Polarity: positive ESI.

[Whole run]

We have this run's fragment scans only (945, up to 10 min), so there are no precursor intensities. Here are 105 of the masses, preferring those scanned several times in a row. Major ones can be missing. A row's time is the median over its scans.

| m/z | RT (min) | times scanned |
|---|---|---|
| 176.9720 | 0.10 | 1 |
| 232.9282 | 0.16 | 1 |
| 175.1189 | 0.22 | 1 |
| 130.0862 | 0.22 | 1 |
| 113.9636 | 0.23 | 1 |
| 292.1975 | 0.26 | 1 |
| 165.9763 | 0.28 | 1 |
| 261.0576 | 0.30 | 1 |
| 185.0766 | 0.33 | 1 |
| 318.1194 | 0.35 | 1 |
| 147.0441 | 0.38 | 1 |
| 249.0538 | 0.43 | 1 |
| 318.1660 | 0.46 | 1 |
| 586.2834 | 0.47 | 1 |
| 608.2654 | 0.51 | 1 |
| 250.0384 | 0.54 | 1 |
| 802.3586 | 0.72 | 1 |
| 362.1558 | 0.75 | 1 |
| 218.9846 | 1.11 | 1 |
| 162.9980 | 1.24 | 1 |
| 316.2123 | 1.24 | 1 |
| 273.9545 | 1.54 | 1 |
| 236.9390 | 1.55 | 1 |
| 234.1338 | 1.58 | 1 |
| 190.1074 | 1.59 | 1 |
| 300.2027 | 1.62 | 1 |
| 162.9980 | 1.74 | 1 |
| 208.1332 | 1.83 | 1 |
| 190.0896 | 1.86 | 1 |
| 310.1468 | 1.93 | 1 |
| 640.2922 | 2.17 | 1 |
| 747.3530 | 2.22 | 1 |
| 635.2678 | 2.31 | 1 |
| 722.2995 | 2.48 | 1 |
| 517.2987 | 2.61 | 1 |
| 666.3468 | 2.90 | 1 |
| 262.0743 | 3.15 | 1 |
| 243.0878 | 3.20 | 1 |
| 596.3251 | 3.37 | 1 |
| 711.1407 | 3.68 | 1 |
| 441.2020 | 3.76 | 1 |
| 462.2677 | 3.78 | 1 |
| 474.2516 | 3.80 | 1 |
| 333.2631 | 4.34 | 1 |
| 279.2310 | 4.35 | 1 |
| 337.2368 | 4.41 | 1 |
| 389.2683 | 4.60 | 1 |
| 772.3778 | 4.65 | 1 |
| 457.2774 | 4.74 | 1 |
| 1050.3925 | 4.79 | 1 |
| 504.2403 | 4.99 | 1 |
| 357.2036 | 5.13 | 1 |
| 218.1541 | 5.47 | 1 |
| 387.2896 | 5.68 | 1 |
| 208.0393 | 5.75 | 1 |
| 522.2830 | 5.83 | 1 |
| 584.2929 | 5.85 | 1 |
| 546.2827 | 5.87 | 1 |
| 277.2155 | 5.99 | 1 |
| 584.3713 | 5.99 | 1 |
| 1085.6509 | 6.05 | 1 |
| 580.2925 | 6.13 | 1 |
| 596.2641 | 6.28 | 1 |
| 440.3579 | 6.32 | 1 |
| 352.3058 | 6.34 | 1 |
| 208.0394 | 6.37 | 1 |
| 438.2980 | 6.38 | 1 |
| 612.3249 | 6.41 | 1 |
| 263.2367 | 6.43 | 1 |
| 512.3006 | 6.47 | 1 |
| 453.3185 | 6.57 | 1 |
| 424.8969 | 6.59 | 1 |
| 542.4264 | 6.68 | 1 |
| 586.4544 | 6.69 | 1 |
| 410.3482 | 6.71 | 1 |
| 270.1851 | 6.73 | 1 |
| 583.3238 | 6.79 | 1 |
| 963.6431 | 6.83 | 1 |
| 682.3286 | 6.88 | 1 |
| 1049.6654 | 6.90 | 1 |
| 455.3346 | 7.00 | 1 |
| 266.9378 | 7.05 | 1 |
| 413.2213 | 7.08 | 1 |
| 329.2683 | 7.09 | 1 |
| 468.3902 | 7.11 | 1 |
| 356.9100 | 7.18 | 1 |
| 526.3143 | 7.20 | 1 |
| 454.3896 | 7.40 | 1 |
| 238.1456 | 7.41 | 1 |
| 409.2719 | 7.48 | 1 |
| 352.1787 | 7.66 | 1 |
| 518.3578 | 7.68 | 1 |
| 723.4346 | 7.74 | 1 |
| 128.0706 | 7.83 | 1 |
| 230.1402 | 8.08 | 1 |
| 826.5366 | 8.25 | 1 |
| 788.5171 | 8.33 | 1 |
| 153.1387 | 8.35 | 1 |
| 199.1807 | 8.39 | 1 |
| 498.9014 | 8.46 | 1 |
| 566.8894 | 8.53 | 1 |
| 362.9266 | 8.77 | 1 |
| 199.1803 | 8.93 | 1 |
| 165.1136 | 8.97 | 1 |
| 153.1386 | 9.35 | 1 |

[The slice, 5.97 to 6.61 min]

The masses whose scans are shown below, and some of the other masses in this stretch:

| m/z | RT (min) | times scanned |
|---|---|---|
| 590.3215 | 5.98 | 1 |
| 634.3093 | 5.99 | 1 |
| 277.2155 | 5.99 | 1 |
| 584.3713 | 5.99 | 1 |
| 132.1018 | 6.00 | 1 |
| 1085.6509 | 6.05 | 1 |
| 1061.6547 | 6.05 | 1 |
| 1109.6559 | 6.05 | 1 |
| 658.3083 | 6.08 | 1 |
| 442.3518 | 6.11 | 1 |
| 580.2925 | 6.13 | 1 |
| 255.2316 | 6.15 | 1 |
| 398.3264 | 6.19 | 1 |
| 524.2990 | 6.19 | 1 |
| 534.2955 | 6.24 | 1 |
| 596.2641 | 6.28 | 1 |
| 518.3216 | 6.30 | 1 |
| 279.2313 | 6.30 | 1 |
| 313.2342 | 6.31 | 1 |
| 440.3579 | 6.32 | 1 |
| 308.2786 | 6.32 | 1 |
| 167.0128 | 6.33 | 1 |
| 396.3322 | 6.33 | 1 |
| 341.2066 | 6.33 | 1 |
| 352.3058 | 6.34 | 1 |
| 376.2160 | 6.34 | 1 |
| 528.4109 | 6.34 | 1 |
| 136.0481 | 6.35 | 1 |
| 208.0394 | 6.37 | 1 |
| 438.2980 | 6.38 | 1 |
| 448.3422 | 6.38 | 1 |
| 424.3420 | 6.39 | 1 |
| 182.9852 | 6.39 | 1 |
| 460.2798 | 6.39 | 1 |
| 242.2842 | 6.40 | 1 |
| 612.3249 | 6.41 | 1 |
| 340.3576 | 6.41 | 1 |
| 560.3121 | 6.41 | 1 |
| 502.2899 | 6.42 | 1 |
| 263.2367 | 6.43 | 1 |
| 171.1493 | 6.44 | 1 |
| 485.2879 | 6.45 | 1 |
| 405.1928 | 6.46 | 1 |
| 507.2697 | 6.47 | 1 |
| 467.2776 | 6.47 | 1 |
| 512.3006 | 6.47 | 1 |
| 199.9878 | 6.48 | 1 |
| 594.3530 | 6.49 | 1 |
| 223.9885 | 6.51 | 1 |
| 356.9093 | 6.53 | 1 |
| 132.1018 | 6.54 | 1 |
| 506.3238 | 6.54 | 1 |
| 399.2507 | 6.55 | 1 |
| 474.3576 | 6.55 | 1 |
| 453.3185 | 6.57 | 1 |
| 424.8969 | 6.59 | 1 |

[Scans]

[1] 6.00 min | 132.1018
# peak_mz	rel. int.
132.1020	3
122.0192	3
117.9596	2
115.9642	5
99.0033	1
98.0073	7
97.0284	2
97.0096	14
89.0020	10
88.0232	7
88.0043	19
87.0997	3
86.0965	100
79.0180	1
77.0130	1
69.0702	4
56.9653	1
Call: Ion C6H14NO2+, likely [M+H]+ of C6H13NO2; structure open. Confidence 0.99.
Assigned peaks: 86.0965 C5H12N+ loss of CH2O2 | 132.1020 precursor
Possible structures for C6H13NO2 [M+H]+ (probability): Leucine, CC(C)CC(N)C(=O)O 13% | Isoleucine, CCC(C)C(N)C(=O)O 6% | Norleucine, CCCCC(N)C(=O)O 4% | none of these 77%

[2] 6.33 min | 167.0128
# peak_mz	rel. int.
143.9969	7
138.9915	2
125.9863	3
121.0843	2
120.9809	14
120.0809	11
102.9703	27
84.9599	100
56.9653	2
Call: Reads as calcium adduct ion (CaC5H7N2O2+). Confidence 0.86.

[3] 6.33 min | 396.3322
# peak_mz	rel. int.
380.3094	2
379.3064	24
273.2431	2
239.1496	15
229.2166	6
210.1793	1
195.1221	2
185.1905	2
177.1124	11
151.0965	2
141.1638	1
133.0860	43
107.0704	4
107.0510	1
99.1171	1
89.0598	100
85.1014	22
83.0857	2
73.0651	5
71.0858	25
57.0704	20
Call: [M+NH4]+ of C20H42O6; a weak lead is 2-[2-[2-[2-(2-decoxyethoxy)ethoxy]ethoxy]ethoxy]ethanol, CCCCCCCCCCOCCOCCOCCOCCOCCO or something close to it. Confidence 0.53. Likely class: Organooxygen compounds.
Assigned peaks: 57.0704 C4H9+ | 71.0858 C5H11+ | 73.0651 C4H9O+ | 85.1014 C6H13+ | 89.0598 C4H9O2+ | 133.0860 C6H13O3+ | 177.1124 C8H17O4+ | 239.1496 C10H23O6+ | 379.3064 C20H43O6+ loss of NH3

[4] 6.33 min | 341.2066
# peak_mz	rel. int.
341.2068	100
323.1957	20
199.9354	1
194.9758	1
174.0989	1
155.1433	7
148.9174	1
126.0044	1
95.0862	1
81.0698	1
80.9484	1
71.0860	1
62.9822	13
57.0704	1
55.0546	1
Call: Ion formula probably C17H29N2O5+. This scan alone may not settle the call. Confidence 0.82.
Assigned peaks: 55.0546 C4H7+ | 57.0704 C4H9+ | 71.0860 C5H11+ | 81.0698 C6H9+ | 95.0862 C7H11+ | 155.1433 C10H19O+ | 323.1957 C17H27N2O4+ loss of H2O | 341.2068 precursor

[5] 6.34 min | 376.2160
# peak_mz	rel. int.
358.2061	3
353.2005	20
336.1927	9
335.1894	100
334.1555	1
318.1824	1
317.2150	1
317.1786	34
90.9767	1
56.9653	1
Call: Candidate ion formulas, none certain: C18H34NO5S+ 0.17.

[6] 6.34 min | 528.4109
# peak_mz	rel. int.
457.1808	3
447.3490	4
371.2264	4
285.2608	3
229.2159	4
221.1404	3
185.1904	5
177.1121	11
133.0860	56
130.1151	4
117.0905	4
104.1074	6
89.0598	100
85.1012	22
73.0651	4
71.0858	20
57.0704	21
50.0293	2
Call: Likely CCCCCCCCCCOCCOCCOCCOCCOCCOCCOCCOCCO or a close isomer (C26H54O9, [M+NH4]+). Confidence 0.71. Likely class: Organooxygen compounds.
Assigned peaks: 57.0704 C4H9+ | 71.0858 C5H11+ | 73.0651 C4H9O+ | 85.1012 C6H13+ | 89.0598 C4H9O2+ | 133.0860 C6H13O3+ | 177.1121 C8H17O4+ | 185.1904 C12H25O+ | 229.2159 C14H29O2+ | 371.2264 C16H35O9+

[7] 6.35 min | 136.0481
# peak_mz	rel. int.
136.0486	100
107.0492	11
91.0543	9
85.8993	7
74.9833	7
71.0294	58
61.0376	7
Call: Ion formula probably C4H7N3NaO+. Another ion of the same compound would help confirm this.

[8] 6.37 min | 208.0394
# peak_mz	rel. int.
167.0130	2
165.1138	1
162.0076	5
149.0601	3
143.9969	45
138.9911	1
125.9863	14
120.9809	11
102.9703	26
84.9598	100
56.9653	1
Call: Reads as calcium adduct ion (CaC7H10N3O2+). Confidence 0.80.

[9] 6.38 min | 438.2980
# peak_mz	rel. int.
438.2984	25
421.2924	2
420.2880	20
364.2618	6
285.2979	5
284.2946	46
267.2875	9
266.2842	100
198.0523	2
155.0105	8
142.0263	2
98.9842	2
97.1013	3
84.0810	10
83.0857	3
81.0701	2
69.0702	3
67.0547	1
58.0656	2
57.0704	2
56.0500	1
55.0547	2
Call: C21H44NO6P, seen as [M+H]+: LPE O-16:1. Double-bond position and branching are not determined. Class: ether lysophosphatidylethanolamine.
Assigned peaks: 81.0701 C6H9+ | 83.0857 C6H11+ | 84.0810 C5H10N+ | 97.1013 C7H13+ | 98.9842 H4O4P+ | 142.0263 C2H9NO4P+ | 155.0105 C3H8O5P+ | 198.0523 C5H13NO5P+ | 266.2842 C18H36N+ | 284.2946 C18H38NO+ | 364.2618 C18H39NO4P+ loss of C3H6O2 | 420.2880 C21H43NO5P+ loss of H2O | 438.2984 precursor

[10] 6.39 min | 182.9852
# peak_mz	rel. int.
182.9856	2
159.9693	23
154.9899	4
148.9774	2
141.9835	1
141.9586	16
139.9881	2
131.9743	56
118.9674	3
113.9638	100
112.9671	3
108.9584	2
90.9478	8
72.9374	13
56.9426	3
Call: Reads as inorganic or metal-containing ion. Confidence 0.80.

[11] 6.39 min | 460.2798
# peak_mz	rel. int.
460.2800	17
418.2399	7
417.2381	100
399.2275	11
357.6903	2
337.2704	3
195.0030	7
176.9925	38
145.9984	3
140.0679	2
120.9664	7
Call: Comes out with scan 9, and the two masses fit one molecule, C21H44NO6P, as [M+H]+ there and [M+Na]+ here. Tentatively the lipid LPE O-16:1 (C21H44NO6P, [M+Na]+). Confidence 0.54.
Assigned peaks: 176.9925 C3H7NaO5P+ | 195.0030 C3H9NaO6P+ | 399.2275 C19H37NaO5P+ loss of C2H7NO | 417.2381 C19H39NaO6P+ loss of C2H5N | 460.2800 precursor

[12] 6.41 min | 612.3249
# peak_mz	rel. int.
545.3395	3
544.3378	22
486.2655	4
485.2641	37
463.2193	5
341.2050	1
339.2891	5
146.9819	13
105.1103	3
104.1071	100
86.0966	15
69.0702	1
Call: Small ions: 104.1071 C5H14NO+, 86.0966 C5H12N+. Commonly read as 104.1071 (choline), though other structures fit.

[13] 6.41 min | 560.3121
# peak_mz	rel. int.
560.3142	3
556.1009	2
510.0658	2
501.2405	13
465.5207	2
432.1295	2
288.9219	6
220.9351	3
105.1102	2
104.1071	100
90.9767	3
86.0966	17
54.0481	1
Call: Probably LPC 18:1, C26H52NO7P, as [M+K]+. Confidence 0.88.
Assigned peaks: 86.0966 C5H12N+ | 104.1071 C5H14NO+ | 560.3142 precursor

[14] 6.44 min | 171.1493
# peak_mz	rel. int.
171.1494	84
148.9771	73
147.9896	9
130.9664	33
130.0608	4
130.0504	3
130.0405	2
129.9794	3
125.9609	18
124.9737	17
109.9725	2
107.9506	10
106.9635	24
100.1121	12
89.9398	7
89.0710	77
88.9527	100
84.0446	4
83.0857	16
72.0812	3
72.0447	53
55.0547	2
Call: Ion C9H19N2O+, likely [M+H]+ of C9H18N2O; structure open. Some main peaks are unassigned, so the spectrum may be mixed.

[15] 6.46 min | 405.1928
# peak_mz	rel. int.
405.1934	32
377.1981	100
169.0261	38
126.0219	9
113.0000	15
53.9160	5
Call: Ion formula probably C23H25N4O3+. This scan alone may not settle the call. Confidence 0.71.
Assigned peaks: 377.1981 C22H25N4O2+ loss of CO | 405.1934 precursor

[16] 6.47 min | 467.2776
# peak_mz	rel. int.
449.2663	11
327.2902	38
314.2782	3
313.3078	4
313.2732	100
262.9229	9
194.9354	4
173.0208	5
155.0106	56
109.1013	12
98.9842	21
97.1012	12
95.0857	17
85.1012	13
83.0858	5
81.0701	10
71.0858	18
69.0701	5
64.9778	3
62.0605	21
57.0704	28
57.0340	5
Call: Ion formula probably C22H44O8P+. Confidence 0.68.
Assigned peaks: 57.0340 C3H5O+ | 57.0704 C4H9+ | 69.0701 C5H9+ | 71.0858 C5H11+ | 81.0701 C6H9+ | 83.0858 C6H11+ | 85.1012 C6H13+ | 95.0857 C7H11+ | 97.1012 C7H13+ | 98.9842 H4O4P+ | 109.1013 C8H13+ | 155.0106 C3H8O5P+ | 173.0208 C3H10O6P+ | 313.2732 C19H37O3+ | 327.2902 C20H39O3+ | 449.2663 C22H42O7P+ loss of H2O

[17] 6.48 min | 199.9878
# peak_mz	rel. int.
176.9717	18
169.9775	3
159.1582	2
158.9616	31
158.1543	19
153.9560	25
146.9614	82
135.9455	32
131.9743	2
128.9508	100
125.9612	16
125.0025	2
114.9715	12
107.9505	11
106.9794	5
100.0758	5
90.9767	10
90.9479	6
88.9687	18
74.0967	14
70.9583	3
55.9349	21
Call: Reads as inorganic or metal-containing ion. Confidence 0.80.

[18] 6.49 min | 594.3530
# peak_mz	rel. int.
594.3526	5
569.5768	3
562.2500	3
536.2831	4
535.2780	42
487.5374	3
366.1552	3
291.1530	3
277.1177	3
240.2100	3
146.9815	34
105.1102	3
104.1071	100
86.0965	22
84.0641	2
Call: Tentatively the lipid LPC 22:4 (C30H54NO7P, [M+Na]+). Confidence 0.62.
Assigned peaks: 86.0965 C5H12N+ | 104.1071 C5H14NO+ | 146.9815 C2H5NaO4P+ | 535.2780 C27H45NaO7P+ loss of C3H9N | 594.3526 precursor

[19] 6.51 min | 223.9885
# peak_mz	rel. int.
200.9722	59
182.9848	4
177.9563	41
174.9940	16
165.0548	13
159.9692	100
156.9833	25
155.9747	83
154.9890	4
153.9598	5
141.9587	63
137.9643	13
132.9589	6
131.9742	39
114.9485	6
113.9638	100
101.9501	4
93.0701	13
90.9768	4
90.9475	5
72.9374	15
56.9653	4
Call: Reads as inorganic or metal-containing ion. Confidence 0.80.

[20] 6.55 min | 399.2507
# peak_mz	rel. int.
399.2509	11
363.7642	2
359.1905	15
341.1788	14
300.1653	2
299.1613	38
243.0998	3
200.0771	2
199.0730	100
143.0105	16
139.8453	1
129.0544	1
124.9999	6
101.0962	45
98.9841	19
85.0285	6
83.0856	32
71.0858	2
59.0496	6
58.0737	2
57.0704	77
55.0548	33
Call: Likely Tri(butoxyethyl)phosphate, CCCCOCCOP(=O)(OCCOCCCC)OCCOCCCC (C18H39O7P, [M+H]+). Confidence 0.86.
Assigned peaks: 55.0548 C4H7+ | 57.0704 C4H9+ (piece *CCCC) | 59.0496 C3H7O+ | 83.0856 C6H11+ | 85.0285 C4H5O2+ | 98.9841 H4O4P+ | 101.0962 C6H13O+ (piece *CCOCCCC) | 124.9999 C2H6O4P+ | 143.0105 C2H8O5P+ | 199.0730 C6H16O5P+ | 299.1613 C12H28O6P+ (piece *OP(=O)(OCCOCCCC)OCCOCCCC) | 399.2509 precursor
Possible structures for C18H39O7P [M+H]+ (probability): Tri(butoxyethyl)phosphate, CCCCOCCOP(=O)(OCCOCCCC)OCCOCCCC 86% | none of these 14%

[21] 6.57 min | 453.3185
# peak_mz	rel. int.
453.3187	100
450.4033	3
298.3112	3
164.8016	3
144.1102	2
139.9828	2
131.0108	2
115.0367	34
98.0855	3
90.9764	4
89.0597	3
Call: Ion formula probably C24H46NaO6+. Confidence 0.69.
Assigned peaks: 115.0367 C3H8NaO3+ | 453.3187 precursor
Possible structures for C24H46O6 [M+Na]+ (probability): Sorbitan stearate, CCCCCCCCCCCCCCCCCC(=O)OCC(O)C1OCC(O)C1O 30% | none of these 70%

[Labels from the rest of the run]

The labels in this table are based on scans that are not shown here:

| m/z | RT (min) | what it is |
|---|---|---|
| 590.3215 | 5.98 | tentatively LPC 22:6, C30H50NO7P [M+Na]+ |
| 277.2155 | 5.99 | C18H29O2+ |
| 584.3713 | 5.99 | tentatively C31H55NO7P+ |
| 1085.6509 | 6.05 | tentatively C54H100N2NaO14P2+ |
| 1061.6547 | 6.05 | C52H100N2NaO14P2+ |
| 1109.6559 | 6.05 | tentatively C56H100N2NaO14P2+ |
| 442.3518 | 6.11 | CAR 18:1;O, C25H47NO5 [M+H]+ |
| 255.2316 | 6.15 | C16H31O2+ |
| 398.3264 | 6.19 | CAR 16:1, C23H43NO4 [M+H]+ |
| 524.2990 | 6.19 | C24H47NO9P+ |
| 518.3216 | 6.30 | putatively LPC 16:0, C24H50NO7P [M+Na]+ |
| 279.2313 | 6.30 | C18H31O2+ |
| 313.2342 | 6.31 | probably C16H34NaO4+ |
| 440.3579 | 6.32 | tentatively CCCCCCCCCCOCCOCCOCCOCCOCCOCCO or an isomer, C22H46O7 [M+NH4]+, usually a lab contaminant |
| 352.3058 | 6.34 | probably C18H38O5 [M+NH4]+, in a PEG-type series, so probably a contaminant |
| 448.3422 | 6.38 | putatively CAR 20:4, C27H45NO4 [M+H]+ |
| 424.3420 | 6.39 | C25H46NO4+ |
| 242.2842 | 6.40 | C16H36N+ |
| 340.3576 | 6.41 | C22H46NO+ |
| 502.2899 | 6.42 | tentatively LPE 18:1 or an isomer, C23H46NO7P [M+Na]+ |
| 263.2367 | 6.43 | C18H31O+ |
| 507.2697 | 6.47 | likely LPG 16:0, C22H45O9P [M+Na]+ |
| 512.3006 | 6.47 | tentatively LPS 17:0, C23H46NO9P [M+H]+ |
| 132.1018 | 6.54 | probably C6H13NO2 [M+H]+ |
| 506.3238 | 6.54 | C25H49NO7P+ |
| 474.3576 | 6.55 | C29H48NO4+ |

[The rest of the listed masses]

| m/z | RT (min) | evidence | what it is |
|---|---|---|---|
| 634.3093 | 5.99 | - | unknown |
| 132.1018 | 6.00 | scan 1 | probably C6H13NO2 [M+H]+ |
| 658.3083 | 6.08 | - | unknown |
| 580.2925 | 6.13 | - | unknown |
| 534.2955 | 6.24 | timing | probably [M+K]+ of the molecule that gives 518.3216 (putatively LPC 16:0) |
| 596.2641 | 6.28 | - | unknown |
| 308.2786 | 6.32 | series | probably a PEG-type polymer or detergent, one of a series 44.026 Da apart in neutral mass |
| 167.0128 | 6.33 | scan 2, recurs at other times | probably a calcium adduct ion (perhaps background, or a peak's tail) |
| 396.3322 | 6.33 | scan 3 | tentatively 2-[2-[2-[2-(2-decoxyethoxy)ethoxy]ethoxy]ethoxy]ethanol or an isomer, C20H42O6 [M+NH4]+, usually a lab contaminant |
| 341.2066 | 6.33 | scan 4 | tentatively C17H29N2O5+ |
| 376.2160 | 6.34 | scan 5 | unknown |
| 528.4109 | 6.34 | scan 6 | likely CCCCCCCCCCOCCOCCOCCOCCOCCOCCOCCOCCO or an isomer, C26H54O9 [M+NH4]+, usually a lab contaminant |
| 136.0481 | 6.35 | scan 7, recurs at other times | tentatively C4H7N3NaO+ (perhaps background, or a peak's tail) |
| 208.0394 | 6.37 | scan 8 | probably a calcium adduct ion |
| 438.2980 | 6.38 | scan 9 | putatively LPE O-16:1, C21H44NO6P [M+H]+ |
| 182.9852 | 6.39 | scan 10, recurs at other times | probably an inorganic or metal-containing ion (perhaps background, or a peak's tail) |
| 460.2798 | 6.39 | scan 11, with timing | probably [M+Na]+ of the molecule that gives 438.2980 (putatively LPE O-16:1) |
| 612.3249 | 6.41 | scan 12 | unknown |
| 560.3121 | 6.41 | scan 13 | likely LPC 18:1, C26H52NO7P [M+K]+ |
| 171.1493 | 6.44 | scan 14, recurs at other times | probably C9H18N2O [M+H]+ (the spectrum may be mixed) (perhaps background, or a peak's tail) |
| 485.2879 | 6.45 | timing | probably [M+H]+ of the molecule that gives 507.2697 (likely LPG 16:0) |
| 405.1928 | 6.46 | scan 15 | tentatively C23H25N4O3+ |
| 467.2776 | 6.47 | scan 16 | tentatively C22H44O8P+ |
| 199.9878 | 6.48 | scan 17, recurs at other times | probably an inorganic or metal-containing ion (perhaps background, or a peak's tail) |
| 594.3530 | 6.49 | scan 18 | tentatively LPC 22:4, C30H54NO7P [M+Na]+ |
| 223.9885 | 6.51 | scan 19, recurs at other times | probably an inorganic or metal-containing ion (perhaps background, or a peak's tail) |
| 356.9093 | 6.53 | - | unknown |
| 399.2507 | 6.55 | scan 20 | likely Tri(butoxyethyl)phosphate, C18H39O7P [M+H]+, usually a lab contaminant |
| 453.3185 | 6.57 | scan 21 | tentatively C24H46NaO6+ |
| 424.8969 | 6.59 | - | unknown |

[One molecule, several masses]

- At 6.30 min, 2 masses probably come from one molecule, putatively LPC 16:0 (C24H50NO7P): 518.3216 [M+Na]+ and 534.2955 [M+K]+.
- At 6.38 min, 2 masses probably come from one molecule, putatively LPE O-16:1 (C21H44NO6P): 438.2980 [M+H]+ and 460.2798 [M+Na]+.
- At 6.47 min, 2 masses probably come from one molecule, likely LPG 16:0 (C22H45O9P): 507.2697 [M+Na]+ and 485.2879 [M+H]+.